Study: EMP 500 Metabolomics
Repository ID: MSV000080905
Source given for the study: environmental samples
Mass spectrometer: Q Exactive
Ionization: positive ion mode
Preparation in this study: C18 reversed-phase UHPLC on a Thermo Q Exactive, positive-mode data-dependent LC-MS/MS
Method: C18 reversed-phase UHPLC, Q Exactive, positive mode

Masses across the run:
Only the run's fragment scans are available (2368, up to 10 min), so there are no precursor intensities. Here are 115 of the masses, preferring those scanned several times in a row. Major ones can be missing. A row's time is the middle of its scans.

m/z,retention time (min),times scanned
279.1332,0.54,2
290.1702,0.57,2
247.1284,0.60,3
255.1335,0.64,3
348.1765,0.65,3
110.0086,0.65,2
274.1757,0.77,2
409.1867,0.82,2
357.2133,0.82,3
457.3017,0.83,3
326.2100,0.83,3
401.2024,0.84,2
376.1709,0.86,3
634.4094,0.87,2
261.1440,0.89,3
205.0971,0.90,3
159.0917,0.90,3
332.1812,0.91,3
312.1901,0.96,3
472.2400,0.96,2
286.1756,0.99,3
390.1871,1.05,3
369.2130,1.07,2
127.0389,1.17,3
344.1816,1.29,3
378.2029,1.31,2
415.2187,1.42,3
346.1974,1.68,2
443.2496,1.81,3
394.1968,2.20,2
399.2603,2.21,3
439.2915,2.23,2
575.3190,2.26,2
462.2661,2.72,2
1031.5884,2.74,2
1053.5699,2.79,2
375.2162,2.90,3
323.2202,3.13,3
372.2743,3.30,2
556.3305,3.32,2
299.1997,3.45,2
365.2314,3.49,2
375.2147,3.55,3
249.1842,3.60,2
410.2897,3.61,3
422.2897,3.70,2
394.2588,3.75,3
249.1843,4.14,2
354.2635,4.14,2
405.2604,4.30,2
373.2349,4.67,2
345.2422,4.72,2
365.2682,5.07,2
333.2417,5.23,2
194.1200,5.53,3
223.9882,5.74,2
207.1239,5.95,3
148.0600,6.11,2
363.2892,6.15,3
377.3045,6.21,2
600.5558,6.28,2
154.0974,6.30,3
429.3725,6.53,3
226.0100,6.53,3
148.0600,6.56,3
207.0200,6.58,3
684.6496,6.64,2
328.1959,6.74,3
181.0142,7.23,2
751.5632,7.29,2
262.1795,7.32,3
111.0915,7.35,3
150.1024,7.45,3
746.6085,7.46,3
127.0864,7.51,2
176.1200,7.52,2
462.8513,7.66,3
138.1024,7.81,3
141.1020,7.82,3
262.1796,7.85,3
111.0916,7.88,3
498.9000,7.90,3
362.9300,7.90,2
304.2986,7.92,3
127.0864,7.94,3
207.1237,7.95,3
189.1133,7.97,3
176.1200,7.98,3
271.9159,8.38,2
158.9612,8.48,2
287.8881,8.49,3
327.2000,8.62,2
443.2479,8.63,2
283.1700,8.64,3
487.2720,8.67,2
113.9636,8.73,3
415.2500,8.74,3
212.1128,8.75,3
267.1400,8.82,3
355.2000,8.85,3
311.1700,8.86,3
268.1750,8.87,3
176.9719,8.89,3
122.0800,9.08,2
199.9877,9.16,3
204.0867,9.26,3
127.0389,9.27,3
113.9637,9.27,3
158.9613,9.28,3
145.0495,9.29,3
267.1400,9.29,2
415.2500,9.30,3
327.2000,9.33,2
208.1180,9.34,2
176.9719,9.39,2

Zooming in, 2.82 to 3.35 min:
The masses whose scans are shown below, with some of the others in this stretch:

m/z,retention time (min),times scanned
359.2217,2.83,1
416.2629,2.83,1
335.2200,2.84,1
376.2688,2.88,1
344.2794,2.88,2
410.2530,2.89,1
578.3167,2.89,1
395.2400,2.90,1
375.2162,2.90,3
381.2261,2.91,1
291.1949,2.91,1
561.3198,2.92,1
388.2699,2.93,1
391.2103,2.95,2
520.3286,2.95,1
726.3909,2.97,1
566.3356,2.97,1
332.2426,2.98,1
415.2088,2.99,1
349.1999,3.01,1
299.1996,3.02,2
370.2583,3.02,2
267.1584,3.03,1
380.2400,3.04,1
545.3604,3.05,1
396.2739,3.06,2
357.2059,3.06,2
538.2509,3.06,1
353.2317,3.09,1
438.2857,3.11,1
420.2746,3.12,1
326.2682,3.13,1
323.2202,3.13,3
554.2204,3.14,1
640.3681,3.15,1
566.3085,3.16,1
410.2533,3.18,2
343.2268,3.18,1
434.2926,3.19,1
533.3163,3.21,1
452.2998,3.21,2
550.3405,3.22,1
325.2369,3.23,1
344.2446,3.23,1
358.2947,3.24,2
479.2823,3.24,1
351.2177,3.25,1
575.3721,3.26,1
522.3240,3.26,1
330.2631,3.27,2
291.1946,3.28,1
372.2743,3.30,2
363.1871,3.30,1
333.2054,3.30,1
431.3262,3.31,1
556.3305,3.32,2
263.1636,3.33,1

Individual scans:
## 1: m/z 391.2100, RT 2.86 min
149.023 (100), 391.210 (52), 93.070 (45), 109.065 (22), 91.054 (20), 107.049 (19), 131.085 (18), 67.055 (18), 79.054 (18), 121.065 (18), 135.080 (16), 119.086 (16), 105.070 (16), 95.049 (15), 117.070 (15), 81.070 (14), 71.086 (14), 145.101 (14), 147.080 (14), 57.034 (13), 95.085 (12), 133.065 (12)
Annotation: C22H31O6+; most likely C22H30O6 as [M+H]+. No structure assigned. A better scan would help confirm this. (p = 0.75).
Peak formulas, by exact mass:
  391.210 C22H31O6+ (precursor)
  149.023 C8H5O3+
  147.080 C10H11O+
  145.101 C11H13+
  135.080 C9H11O+
  133.065 C9H9O+
  131.085 C10H11+
  121.065 C8H9O+
  119.086 C9H11+
  117.070 C9H9+
  109.065 C7H9O+
  107.049 C7H7O+
  105.070 C8H9+
  95.085 C7H11+
  95.049 C6H7O+
  93.070 C7H9+
  91.054 C7H7+
  81.070 C6H9+
  79.054 C6H7+
  71.086 C5H11+
  67.055 C5H7+
  57.034 C3H5O+

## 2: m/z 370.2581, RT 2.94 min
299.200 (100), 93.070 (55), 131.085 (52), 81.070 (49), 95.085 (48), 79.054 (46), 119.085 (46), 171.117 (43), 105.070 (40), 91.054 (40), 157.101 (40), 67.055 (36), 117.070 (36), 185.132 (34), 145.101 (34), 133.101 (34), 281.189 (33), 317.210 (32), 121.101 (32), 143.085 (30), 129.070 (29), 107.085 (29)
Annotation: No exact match. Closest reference: dinoprost, CCCCCC(O)C=CC1C(O)CC(O)C1CC=CCCCC(=O)O ([M+NH4]+ 372.2744), shifted by -2.0157 (-H2). Likely C20H32O5, observed as [M+NH4]+. Treat the relationship as a lead only.
Peak formulas, by exact mass:
  317.210 C20H29O3+ (loss of 2 H2O + NH3)
  299.200 C20H27O2+
  281.189 C20H25O+
  185.132 C14H17+
  171.117 C13H15+
  157.101 C12H13+
  145.101 C11H13+
  143.085 C11H11+
  133.101 C10H13+
  131.085 C10H11+
  129.070 C10H9+
  121.101 C9H13+
  119.085 C9H11+
  117.070 C9H9+
  107.085 C8H11+
  105.070 C8H9+
  95.085 C7H11+
  93.070 C7H9+
  91.054 C7H7+
  81.070 C6H9+
  79.054 C6H7+
  67.055 C5H7+

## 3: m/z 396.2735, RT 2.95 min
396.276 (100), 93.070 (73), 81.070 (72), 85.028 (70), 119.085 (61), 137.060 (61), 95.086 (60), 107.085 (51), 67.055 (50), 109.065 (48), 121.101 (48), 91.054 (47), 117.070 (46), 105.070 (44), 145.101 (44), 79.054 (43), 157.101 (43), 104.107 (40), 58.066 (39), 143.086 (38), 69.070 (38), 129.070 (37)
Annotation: acylcarnitine; CAR 15:3;O; C22H37NO5; [M+H]+. The places of the oxygens and of any double bond are not determined.
Peak formulas, by exact mass:
  396.276 C22H38NO5+ (precursor)
  157.101 C12H13+
  145.101 C11H13+
  143.086 C11H11+
  137.060 C8H9O2+
  129.070 C10H9+
  121.101 C9H13+
  119.085 C9H11+
  117.070 C9H9+
  109.065 C7H9O+
  107.085 C8H11+
  105.070 C8H9+
  104.107 C5H14NO+
  95.086 C7H11+
  93.070 C7H9+
  91.054 C7H7+
  85.028 C4H5O2+
  81.070 C6H9+
  79.054 C6H7+
  69.070 C5H9+
  67.055 C5H7+
  58.066 C3H8N+

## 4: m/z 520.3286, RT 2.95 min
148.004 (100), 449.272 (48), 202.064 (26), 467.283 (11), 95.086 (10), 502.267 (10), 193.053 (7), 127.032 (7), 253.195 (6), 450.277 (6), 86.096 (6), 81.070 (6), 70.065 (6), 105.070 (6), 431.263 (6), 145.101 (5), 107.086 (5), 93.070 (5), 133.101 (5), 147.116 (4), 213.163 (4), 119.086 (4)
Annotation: Low-mass fragments fit 145.101 C11H13+, 107.086 C8H11+, 105.070 C8H9+, 95.086 C7H11+, 93.070 C7H9+, 86.096 C5H12N+, 81.070 C6H9+, 70.065 C4H8N+. Formula: undetermined. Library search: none.

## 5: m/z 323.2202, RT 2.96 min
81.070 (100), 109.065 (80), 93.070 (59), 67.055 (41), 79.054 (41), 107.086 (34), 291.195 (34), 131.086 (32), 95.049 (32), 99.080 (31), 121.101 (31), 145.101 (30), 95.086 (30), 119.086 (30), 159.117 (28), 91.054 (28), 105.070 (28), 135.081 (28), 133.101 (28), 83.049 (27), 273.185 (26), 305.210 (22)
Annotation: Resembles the [M+H-H2O]+ spectrum of FA 18:3;O2 (m/z 293.2111); the precursor differs by +CH2O. Ion formula C19H31O4+. The scaffold is a hypothesis.
Peak formulas, by exact mass:
  305.210 C19H29O3+ (loss of H2O)
  159.117 C12H15+
  145.101 C11H13+
  135.081 C9H11O+
  133.101 C10H13+
  131.086 C10H11+
  121.101 C9H13+
  119.086 C9H11+
  109.065 C7H9O+
  107.086 C8H11+
  105.070 C8H9+
  99.080 C6H11O+
  95.086 C7H11+
  95.049 C6H7O+
  93.070 C7H9+
  91.054 C7H7+
  83.049 C5H7O+
  81.070 C6H9+
  79.054 C6H7+
  67.055 C5H7+

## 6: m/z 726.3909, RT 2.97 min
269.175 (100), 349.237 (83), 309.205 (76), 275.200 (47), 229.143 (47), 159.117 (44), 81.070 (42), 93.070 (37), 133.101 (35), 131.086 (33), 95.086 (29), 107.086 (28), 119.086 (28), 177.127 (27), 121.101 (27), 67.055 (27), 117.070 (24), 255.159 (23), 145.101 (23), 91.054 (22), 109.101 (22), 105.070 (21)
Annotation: Ion formula probably C33H60NO16+. (p = 0.59).
Peak formulas, by exact mass:
  349.237 C21H33O4+
  309.205 C18H29O4+
  275.200 C18H27O2+
  269.175 C15H25O4+
  255.159 C14H23O4+
  229.143 C12H21O4+
  177.127 C12H17O+
  159.117 C12H15+
  145.101 C11H13+
  133.101 C10H13+
  131.086 C10H11+
  121.101 C9H13+
  119.086 C9H11+
  117.070 C9H9+
  109.101 C8H13+
  107.086 C8H11+
  105.070 C8H9+
  95.086 C7H11+
  93.070 C7H9+
  91.054 C7H7+
  81.070 C6H9+
  67.055 C5H7+

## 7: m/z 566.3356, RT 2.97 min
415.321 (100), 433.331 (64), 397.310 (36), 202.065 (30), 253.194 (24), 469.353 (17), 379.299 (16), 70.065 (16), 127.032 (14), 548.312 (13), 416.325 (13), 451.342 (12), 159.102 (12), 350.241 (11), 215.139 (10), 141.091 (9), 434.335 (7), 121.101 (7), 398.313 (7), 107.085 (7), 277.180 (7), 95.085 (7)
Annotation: Composition C27H52NO9S+; not identified further. A better scan would help confirm this.

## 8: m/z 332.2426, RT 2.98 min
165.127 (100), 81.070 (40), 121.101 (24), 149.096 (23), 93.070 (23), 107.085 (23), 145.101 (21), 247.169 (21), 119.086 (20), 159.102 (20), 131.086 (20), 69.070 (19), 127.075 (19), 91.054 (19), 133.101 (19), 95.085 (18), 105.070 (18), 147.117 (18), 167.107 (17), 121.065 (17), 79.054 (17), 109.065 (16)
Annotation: Ion formula probably C17H34NO5+. (p = 0.80).
Ranked candidates for C17H30O5 [M+NH4]+:
  CC(=O)OC1CCC(C)(O)C2C(O)C(C(C)CO)CCC12C, p=7%
  CC(=O)OC1C(C(C)CO)CC(O)C2(C)CCC(O)C(C)C12, p=3%
  none of these, p=90%
Peak formulas, by exact mass:
  247.169 C16H23O2+
  167.107 C10H15O2+
  165.127 C11H17O+
  159.102 C8H15O3+
  149.096 C10H13O+
  147.117 C11H15+
  145.101 C11H13+
  133.101 C10H13+
  131.086 C10H11+
  127.075 C7H11O2+
  121.101 C9H13+
  121.065 C8H9O+
  119.086 C9H11+
  109.065 C7H9O+
  107.085 C8H11+
  105.070 C8H9+
  95.085 C7H11+
  93.070 C7H9+
  91.054 C7H7+
  81.070 C6H9+
  79.054 C6H7+
  69.070 C5H9+

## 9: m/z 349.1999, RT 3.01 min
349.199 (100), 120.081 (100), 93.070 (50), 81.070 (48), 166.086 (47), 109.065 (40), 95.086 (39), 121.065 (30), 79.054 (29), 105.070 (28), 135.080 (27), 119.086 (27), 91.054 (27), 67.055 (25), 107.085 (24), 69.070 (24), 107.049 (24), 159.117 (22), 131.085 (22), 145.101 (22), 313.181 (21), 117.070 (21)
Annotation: Low-mass fragments fit 159.117 C12H15+, 145.101 C11H13+, 135.080 C9H11O+, 131.085 C10H11+, 121.065 C8H9O+, 120.081 C8H10N+, 119.086 C9H11+, 117.070 C9H9+, 109.065 C7H9O+, 107.085 C8H11+, 107.049 C7H7O+, 105.070 C8H9+, 95.086 C7H11+, 93.070 C7H9+, 91.054 C7H7+, 81.070 C6H9+, 79.054 C6H7+, 69.070 C5H9+, 67.055 C5H7+. Often a marker: 120.081 (phenylalanine immonium), 91.054 (benzyl or tropylium); isomers are possible. Formula: undetermined. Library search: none.

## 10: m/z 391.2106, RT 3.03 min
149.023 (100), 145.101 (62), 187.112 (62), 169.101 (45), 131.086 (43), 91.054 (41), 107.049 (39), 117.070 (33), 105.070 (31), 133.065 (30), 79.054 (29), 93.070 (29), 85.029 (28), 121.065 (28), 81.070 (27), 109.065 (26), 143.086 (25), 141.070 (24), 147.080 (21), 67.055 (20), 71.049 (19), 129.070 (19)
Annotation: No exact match. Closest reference: 2(3H)-Furanone, 5-[4-[1-(acetyloxy)-4-oxo-5-[(2Z)-2-penten-1-yl]-2-cyclopenten-1-yl]butyl]dihydro-, CCC=CCC1C(=O)C=CC1(CCCCC1CCC(=O)O1)OC(C)=O ([M+H]+ 349.2010), shifted by +42.0106 (+C2H2O). Likely C22H30O6, observed as [M+H]+. The scaffold is a hypothesis.
Peak formulas, by exact mass:
  187.112 C13H15O+
  169.101 C13H13+
  147.080 C10H11O+
  145.101 C11H13+
  143.086 C11H11+
  141.070 C11H9+
  133.065 C9H9O+
  131.086 C10H11+
  129.070 C10H9+
  121.065 C8H9O+
  117.070 C9H9+
  109.065 C7H9O+
  107.049 C7H7O+
  105.070 C8H9+
  93.070 C7H9+
  91.054 C7H7+
  85.029 C4H5O2+
  81.070 C6H9+
  79.054 C6H7+
  71.049 C4H7O+
  67.055 C5H7+

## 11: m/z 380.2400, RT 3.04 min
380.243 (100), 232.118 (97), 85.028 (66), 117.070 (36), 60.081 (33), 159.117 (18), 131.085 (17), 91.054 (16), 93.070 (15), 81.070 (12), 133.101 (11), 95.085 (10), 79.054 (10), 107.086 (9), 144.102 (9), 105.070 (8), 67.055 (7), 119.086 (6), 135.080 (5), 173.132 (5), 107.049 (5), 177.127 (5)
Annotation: A weak lead: CAR 14:4;O, C21H33NO5, [M+H]+. (p = 0.58).
Peak formulas, by exact mass:
  380.243 C21H34NO5+ (precursor)
  232.118 C10H18NO5+
  177.127 C12H17O+
  173.132 C13H17+
  159.117 C12H15+
  144.102 C7H14NO2+
  135.080 C9H11O+
  133.101 C10H13+
  131.085 C10H11+
  119.086 C9H11+
  117.070 C9H9+
  107.086 C8H11+
  107.049 C7H7O+
  105.070 C8H9+
  95.085 C7H11+
  93.070 C7H9+
  91.054 C7H7+
  85.028 C4H5O2+
  81.070 C6H9+
  79.054 C6H7+
  67.055 C5H7+
  60.081 C3H10N+

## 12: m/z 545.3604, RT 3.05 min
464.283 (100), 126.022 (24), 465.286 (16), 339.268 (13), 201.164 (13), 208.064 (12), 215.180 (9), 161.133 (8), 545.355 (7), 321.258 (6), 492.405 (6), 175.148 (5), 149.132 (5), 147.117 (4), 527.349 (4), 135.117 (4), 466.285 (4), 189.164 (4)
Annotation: C28H53N2O6S+; most likely C28H49NO6S as [M+NH4]+. No structure assigned. (p = 0.90).
Ranked candidates for C28H49NO6S [M+NH4]+:
  CCOC1CCC2(C)C(C1)CC(O)C1C2CCC2(C)C(C(C)CCC(=O)NCCS(=O)(=O)O)CCC12, p=7%
  CCOC1CC2CC(O)CCC2(C)C2CCC3(C)C(C(C)CCC(=O)NCCS(=O)(=O)O)CCC3C12, p=6%
  CCOS(=O)(=O)CCNC(=O)CCC(C)C1CCC2C3C(O)CC4CC(O)CCC4(C)C3CCC12C, p=5%
  COC1CCC2(C)C(C1)CC(OC)C1C2CCC2(C)C(C(C)CCC(=O)NCCS(=O)(=O)O)CCC12, p=3%
  none of these, p=79%
Peak formulas, by exact mass:
  527.349 C28H51N2O5S+ (loss of H2O)
  464.283 C26H42NO4S+
  321.258 C16H37N2O2S+
  215.180 C16H23+
  208.064 C7H14NO4S+
  201.164 C15H21+
  189.164 C14H21+
  175.148 C13H19+
  161.133 C12H17+
  149.132 C11H17+
  147.117 C11H15+
  135.117 C10H15+
  126.022 C2H8NO3S+

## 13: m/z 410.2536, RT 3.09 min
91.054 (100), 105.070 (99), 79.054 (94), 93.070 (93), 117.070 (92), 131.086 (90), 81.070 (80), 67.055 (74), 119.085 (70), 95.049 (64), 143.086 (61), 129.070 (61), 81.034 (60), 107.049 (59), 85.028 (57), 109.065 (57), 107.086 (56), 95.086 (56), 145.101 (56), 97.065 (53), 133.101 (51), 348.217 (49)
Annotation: Composition C22H36NO6+; not identified further. (p = 0.99).
Peak formulas, by exact mass:
  348.217 C20H30NO4+ (loss of C2H6O2)
  145.101 C11H13+
  143.086 C11H11+
  133.101 C10H13+
  131.086 C10H11+
  129.070 C10H9+
  119.085 C9H11+
  117.070 C9H9+
  109.065 C7H9O+
  107.086 C8H11+
  107.049 C7H7O+
  105.070 C8H9+
  97.065 C6H9O+
  95.086 C7H11+
  95.049 C6H7O+
  93.070 C7H9+
  91.054 C7H7+
  85.028 C4H5O2+
  81.070 C6H9+
  81.034 C5H5O+
  79.054 C6H7+
  67.055 C5H7+

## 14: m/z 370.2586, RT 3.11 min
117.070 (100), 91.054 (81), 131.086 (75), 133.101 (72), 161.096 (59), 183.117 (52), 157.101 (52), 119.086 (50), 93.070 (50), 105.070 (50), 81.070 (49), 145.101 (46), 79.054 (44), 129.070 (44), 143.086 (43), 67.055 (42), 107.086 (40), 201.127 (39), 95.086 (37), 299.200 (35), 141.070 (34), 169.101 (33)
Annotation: C20H36NO5+; most likely C20H32O5 as [M+NH4]+. No structure assigned. (p = 0.99).
Peak formulas, by exact mass:
  299.200 C20H27O2+
  201.127 C14H17O+
  183.117 C14H15+
  169.101 C13H13+
  161.096 C11H13O+
  157.101 C12H13+
  145.101 C11H13+
  143.086 C11H11+
  141.070 C11H9+
  133.101 C10H13+
  131.086 C10H11+
  129.070 C10H9+
  119.086 C9H11+
  117.070 C9H9+
  107.086 C8H11+
  105.070 C8H9+
  95.086 C7H11+
  93.070 C7H9+
  91.054 C7H7+
  81.070 C6H9+
  79.054 C6H7+
  67.055 C5H7+

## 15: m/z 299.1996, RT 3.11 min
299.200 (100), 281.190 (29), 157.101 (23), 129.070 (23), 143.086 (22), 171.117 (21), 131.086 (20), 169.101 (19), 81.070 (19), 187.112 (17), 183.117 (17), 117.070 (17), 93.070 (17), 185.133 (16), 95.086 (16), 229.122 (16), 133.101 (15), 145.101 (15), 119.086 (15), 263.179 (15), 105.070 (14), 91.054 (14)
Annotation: Composition C20H27O2+; not identified further. (p = 1.00).
Peak formulas, by exact mass:
  299.200 C20H27O2+ (precursor)
  281.190 C20H25O+ (loss of H2O)
  263.179 C20H23+ (loss of 2 H2O)
  229.122 C15H17O2+ (loss of C5H10)
  187.112 C13H15O+
  185.133 C14H17+
  183.117 C14H15+
  171.117 C13H15+
  169.101 C13H13+
  157.101 C12H13+
  145.101 C11H13+
  143.086 C11H11+
  133.101 C10H13+
  131.086 C10H11+
  129.070 C10H9+
  119.086 C9H11+
  117.070 C9H9+
  105.070 C8H9+
  95.086 C7H11+
  93.070 C7H9+
  91.054 C7H7+
  81.070 C6H9+

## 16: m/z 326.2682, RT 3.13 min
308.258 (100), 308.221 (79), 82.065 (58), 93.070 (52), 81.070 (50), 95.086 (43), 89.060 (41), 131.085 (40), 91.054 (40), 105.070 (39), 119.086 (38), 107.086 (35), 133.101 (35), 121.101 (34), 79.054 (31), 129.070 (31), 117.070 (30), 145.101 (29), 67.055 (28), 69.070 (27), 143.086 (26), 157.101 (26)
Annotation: C19H36NO3+; most likely C19H35NO3 as [M+H]+. No structure assigned. (p = 0.82).
Peak formulas, by exact mass:
  308.258 C19H34NO2+ (loss of H2O)
  157.101 C12H13+
  145.101 C11H13+
  143.086 C11H11+
  133.101 C10H13+
  131.085 C10H11+
  129.070 C10H9+
  121.101 C9H13+
  119.086 C9H11+
  117.070 C9H9+
  107.086 C8H11+
  105.070 C8H9+
  95.086 C7H11+
  93.070 C7H9+
  91.054 C7H7+
  82.065 C5H8N+
  81.070 C6H9+
  79.054 C6H7+
  69.070 C5H9+
  67.055 C5H7+

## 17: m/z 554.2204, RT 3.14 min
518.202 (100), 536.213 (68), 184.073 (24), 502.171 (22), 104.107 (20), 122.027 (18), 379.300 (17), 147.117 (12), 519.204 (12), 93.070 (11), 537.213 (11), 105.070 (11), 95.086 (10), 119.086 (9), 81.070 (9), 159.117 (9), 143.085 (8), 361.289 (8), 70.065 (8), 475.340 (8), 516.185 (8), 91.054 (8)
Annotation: Mass differences fit H2O to 536.213. Low-mass fragments fit 159.117 C12H15+, 147.117 C11H15+, 143.085 C11H11+, 119.086 C9H11+, 105.070 C8H9+, 104.107 C5H14NO+, 95.086 C7H11+, 93.070 C7H9+, 91.054 C7H7+, 81.070 C6H9+, 70.065 C4H8N+. Often a marker: 104.107 (choline); isomers are possible. Formula: undetermined. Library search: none.

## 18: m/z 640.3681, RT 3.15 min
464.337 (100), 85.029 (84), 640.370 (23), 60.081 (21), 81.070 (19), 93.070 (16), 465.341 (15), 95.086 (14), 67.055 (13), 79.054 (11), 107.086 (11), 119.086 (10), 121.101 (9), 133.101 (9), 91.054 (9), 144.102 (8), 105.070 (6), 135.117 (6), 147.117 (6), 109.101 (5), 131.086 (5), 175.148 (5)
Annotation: C33H54NO11+; most likely C33H53NO11 as [M+H]+. No structure assigned. (p = 0.85).
Ranked candidates for C33H53NO11 [M+H]+:
  C[N+](C)(C)CC(CC(=O)[O-])OC(=O)CCCC=CCC=CCC=CCC=CCCCCCOC1OC(C(=O)O)C(O)C(O)C1O (in silico), p=14%
  none of these, p=86%
Peak formulas, by exact mass:
  640.370 C33H54NO11+ (precursor)
  464.337 C27H46NO5+
  175.148 C13H19+
  147.117 C11H15+
  144.102 C7H14NO2+
  135.117 C10H15+
  133.101 C10H13+
  131.086 C10H11+
  121.101 C9H13+
  119.086 C9H11+
  109.101 C8H13+
  107.086 C8H11+
  105.070 C8H9+
  95.086 C7H11+
  93.070 C7H9+
  91.054 C7H7+
  85.029 C4H5O2+
  81.070 C6H9+
  79.054 C6H7+
  67.055 C5H7+
  60.081 C3H10N+

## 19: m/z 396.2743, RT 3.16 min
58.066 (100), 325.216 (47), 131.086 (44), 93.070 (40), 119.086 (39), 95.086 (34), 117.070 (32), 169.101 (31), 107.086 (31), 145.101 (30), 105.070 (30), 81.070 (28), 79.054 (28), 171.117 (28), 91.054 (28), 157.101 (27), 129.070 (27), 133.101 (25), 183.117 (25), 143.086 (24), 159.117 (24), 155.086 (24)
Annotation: Composition C22H38NO5+; not identified further. (p = 1.00).
Peak formulas, by exact mass:
  325.216 C22H29O2+
  183.117 C14H15+
  171.117 C13H15+
  169.101 C13H13+
  159.117 C12H15+
  157.101 C12H13+
  155.086 C12H11+
  145.101 C11H13+
  143.086 C11H11+
  133.101 C10H13+
  131.086 C10H11+
  129.070 C10H9+
  119.086 C9H11+
  117.070 C9H9+
  107.086 C8H11+
  105.070 C8H9+
  95.086 C7H11+
  93.070 C7H9+
  91.054 C7H7+
  81.070 C6H9+
  79.054 C6H7+

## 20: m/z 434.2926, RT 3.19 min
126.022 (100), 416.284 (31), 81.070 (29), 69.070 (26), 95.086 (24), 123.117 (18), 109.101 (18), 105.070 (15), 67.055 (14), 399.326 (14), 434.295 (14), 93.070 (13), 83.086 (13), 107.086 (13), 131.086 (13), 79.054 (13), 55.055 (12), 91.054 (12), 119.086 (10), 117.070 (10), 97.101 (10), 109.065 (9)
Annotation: A weak lead: FA 20:1;O amide of taurine, C22H43NO5S, [M+H]+. (p = 0.71).
Peak formulas, by exact mass:
  434.295 C22H44NO5S+ (precursor)
  416.284 C22H42NO4S+ (loss of H2O)
  131.086 C10H11+
  126.022 C2H8NO3S+
  123.117 C9H15+
  119.086 C9H11+
  117.070 C9H9+
  109.101 C8H13+
  109.065 C7H9O+
  107.086 C8H11+
  105.070 C8H9+
  97.101 C7H13+
  95.086 C7H11+
  93.070 C7H9+
  91.054 C7H7+
  83.086 C6H11+
  81.070 C6H9+
  79.054 C6H7+
  69.070 C5H9+
  67.055 C5H7+
  55.055 C4H7+

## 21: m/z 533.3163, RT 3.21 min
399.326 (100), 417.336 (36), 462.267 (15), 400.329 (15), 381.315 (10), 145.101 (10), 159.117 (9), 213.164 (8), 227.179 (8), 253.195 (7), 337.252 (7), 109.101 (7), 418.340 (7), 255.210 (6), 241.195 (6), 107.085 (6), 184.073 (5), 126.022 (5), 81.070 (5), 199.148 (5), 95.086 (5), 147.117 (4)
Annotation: Composition C27H49O8S+; not identified further.

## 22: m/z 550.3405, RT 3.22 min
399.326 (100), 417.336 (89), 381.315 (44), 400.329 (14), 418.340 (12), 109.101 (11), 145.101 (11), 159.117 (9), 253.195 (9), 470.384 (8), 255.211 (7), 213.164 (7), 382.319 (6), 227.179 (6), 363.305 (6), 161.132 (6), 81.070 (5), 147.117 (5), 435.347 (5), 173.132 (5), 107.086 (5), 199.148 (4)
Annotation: C27H52NO8S+; most likely C27H48O8S as [M+NH4]+. No structure assigned.

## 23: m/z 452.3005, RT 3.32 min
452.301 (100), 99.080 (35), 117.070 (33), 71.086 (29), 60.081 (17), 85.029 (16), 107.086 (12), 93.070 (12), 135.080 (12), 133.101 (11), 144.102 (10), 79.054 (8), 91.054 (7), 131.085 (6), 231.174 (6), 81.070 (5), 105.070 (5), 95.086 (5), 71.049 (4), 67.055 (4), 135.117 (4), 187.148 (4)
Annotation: Fragments are those of a acylcarnitine. Mass fits CAR 18:4;O2, C25H41NO6, as [M+H]+. The places of the oxygens and of any double bond are not determined.
Peak formulas, by exact mass:
  452.301 C25H42NO6+ (precursor)
  231.174 C16H23O+
  187.148 C14H19+
  144.102 C7H14NO2+
  135.117 C10H15+
  135.080 C9H11O+
  133.101 C10H13+
  131.085 C10H11+
  117.070 C9H9+
  107.086 C8H11+
  105.070 C8H9+
  99.080 C6H11O+
  95.086 C7H11+
  93.070 C7H9+
  91.054 C7H7+
  85.029 C4H5O2+
  81.070 C6H9+
  79.054 C6H7+
  71.086 C5H11+
  71.049 C4H7O+
  67.055 C5H7+
  60.081 C3H10N+

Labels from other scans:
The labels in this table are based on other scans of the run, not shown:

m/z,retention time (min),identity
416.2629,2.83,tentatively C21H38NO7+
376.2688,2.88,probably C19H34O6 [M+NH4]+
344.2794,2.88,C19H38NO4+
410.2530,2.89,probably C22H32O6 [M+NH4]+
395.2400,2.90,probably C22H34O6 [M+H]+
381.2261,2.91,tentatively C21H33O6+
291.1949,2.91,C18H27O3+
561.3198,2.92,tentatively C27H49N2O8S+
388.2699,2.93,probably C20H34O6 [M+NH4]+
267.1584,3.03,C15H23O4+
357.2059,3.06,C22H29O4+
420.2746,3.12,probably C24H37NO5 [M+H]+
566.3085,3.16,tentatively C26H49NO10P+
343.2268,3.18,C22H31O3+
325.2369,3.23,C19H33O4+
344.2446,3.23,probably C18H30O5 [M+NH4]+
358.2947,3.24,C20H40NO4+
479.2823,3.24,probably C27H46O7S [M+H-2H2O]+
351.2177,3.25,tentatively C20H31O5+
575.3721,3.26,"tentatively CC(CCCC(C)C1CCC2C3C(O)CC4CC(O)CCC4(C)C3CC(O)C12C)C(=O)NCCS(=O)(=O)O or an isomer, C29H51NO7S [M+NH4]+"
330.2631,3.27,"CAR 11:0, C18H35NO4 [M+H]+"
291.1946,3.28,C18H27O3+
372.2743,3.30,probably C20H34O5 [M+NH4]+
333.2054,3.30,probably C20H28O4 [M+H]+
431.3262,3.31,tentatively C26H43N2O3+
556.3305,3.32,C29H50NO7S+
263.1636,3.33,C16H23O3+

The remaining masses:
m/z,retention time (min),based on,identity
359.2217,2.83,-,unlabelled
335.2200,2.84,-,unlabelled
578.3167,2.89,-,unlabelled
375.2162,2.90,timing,probably [M+H-H2O]+ of the molecule that gives 410.2530 (C22H32O6)
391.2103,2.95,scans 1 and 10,probably C22H30O6 [M+H]+
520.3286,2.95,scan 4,unlabelled
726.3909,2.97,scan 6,tentatively C33H60NO16+
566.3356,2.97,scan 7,probably C27H52NO9S+
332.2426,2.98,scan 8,tentatively C17H34NO5+
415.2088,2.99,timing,probably [M+2Na-H]+ of the molecule that gives 388.2699 (C20H34O6)
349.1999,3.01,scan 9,unlabelled
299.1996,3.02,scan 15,C20H27O2+
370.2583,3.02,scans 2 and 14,probably C20H32O5 [M+NH4]+
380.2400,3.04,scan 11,"tentatively CAR 14:4;O, C21H33NO5 [M+H]+"
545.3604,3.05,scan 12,probably C28H49NO6S [M+NH4]+
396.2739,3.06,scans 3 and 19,"CAR 15:3;O, C22H37NO5 [M+H]+"
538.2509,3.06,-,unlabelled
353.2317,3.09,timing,probably [M+H]+ of the molecule that gives 370.2583 (C20H32O5)
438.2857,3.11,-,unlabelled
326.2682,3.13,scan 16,probably C19H35NO3 [M+H]+
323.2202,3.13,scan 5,C19H31O4+
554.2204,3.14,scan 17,unlabelled
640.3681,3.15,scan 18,probably C33H53NO11 [M+H]+
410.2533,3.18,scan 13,C22H36NO6+
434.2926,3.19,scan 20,"tentatively FA 20:1;O amide of taurine, C22H43NO5S [M+H]+"
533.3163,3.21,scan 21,probably C27H49O8S+
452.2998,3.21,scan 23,"CAR 18:4;O2, C25H41NO6 [M+H]+"
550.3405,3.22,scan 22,probably C27H48O8S [M+NH4]+
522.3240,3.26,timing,probably [M+H-2H2O]+ of the molecule that gives 575.3721 (C29H51NO7S)
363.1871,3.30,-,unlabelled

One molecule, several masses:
- At 2.89 min, 2 masses probably come from one molecule, C22H32O6: 410.2530 [M+NH4]+ and 375.2162 [M+H-H2O]+.
- At 2.93 min, 2 masses probably come from one molecule, C20H34O6: 388.2699 [M+NH4]+ and 415.2088 [M+2Na-H]+.
- At 3.02 min, 2 masses probably come from one molecule, C20H32O5: 370.2583 [M+NH4]+ and 353.2317 [M+H]+.
- At 3.26 min, 2 masses probably come from one molecule, tentatively CC(CCCC(C)C1CCC2C3C(O)CC4CC(O)CCC4(C)C3CC(O)C12C)C(=O)NCCS(=O)(=O)O or an isomer (C29H51NO7S): 575.3721 [M+NH4]+ and 522.3240 [M+H-2H2O]+.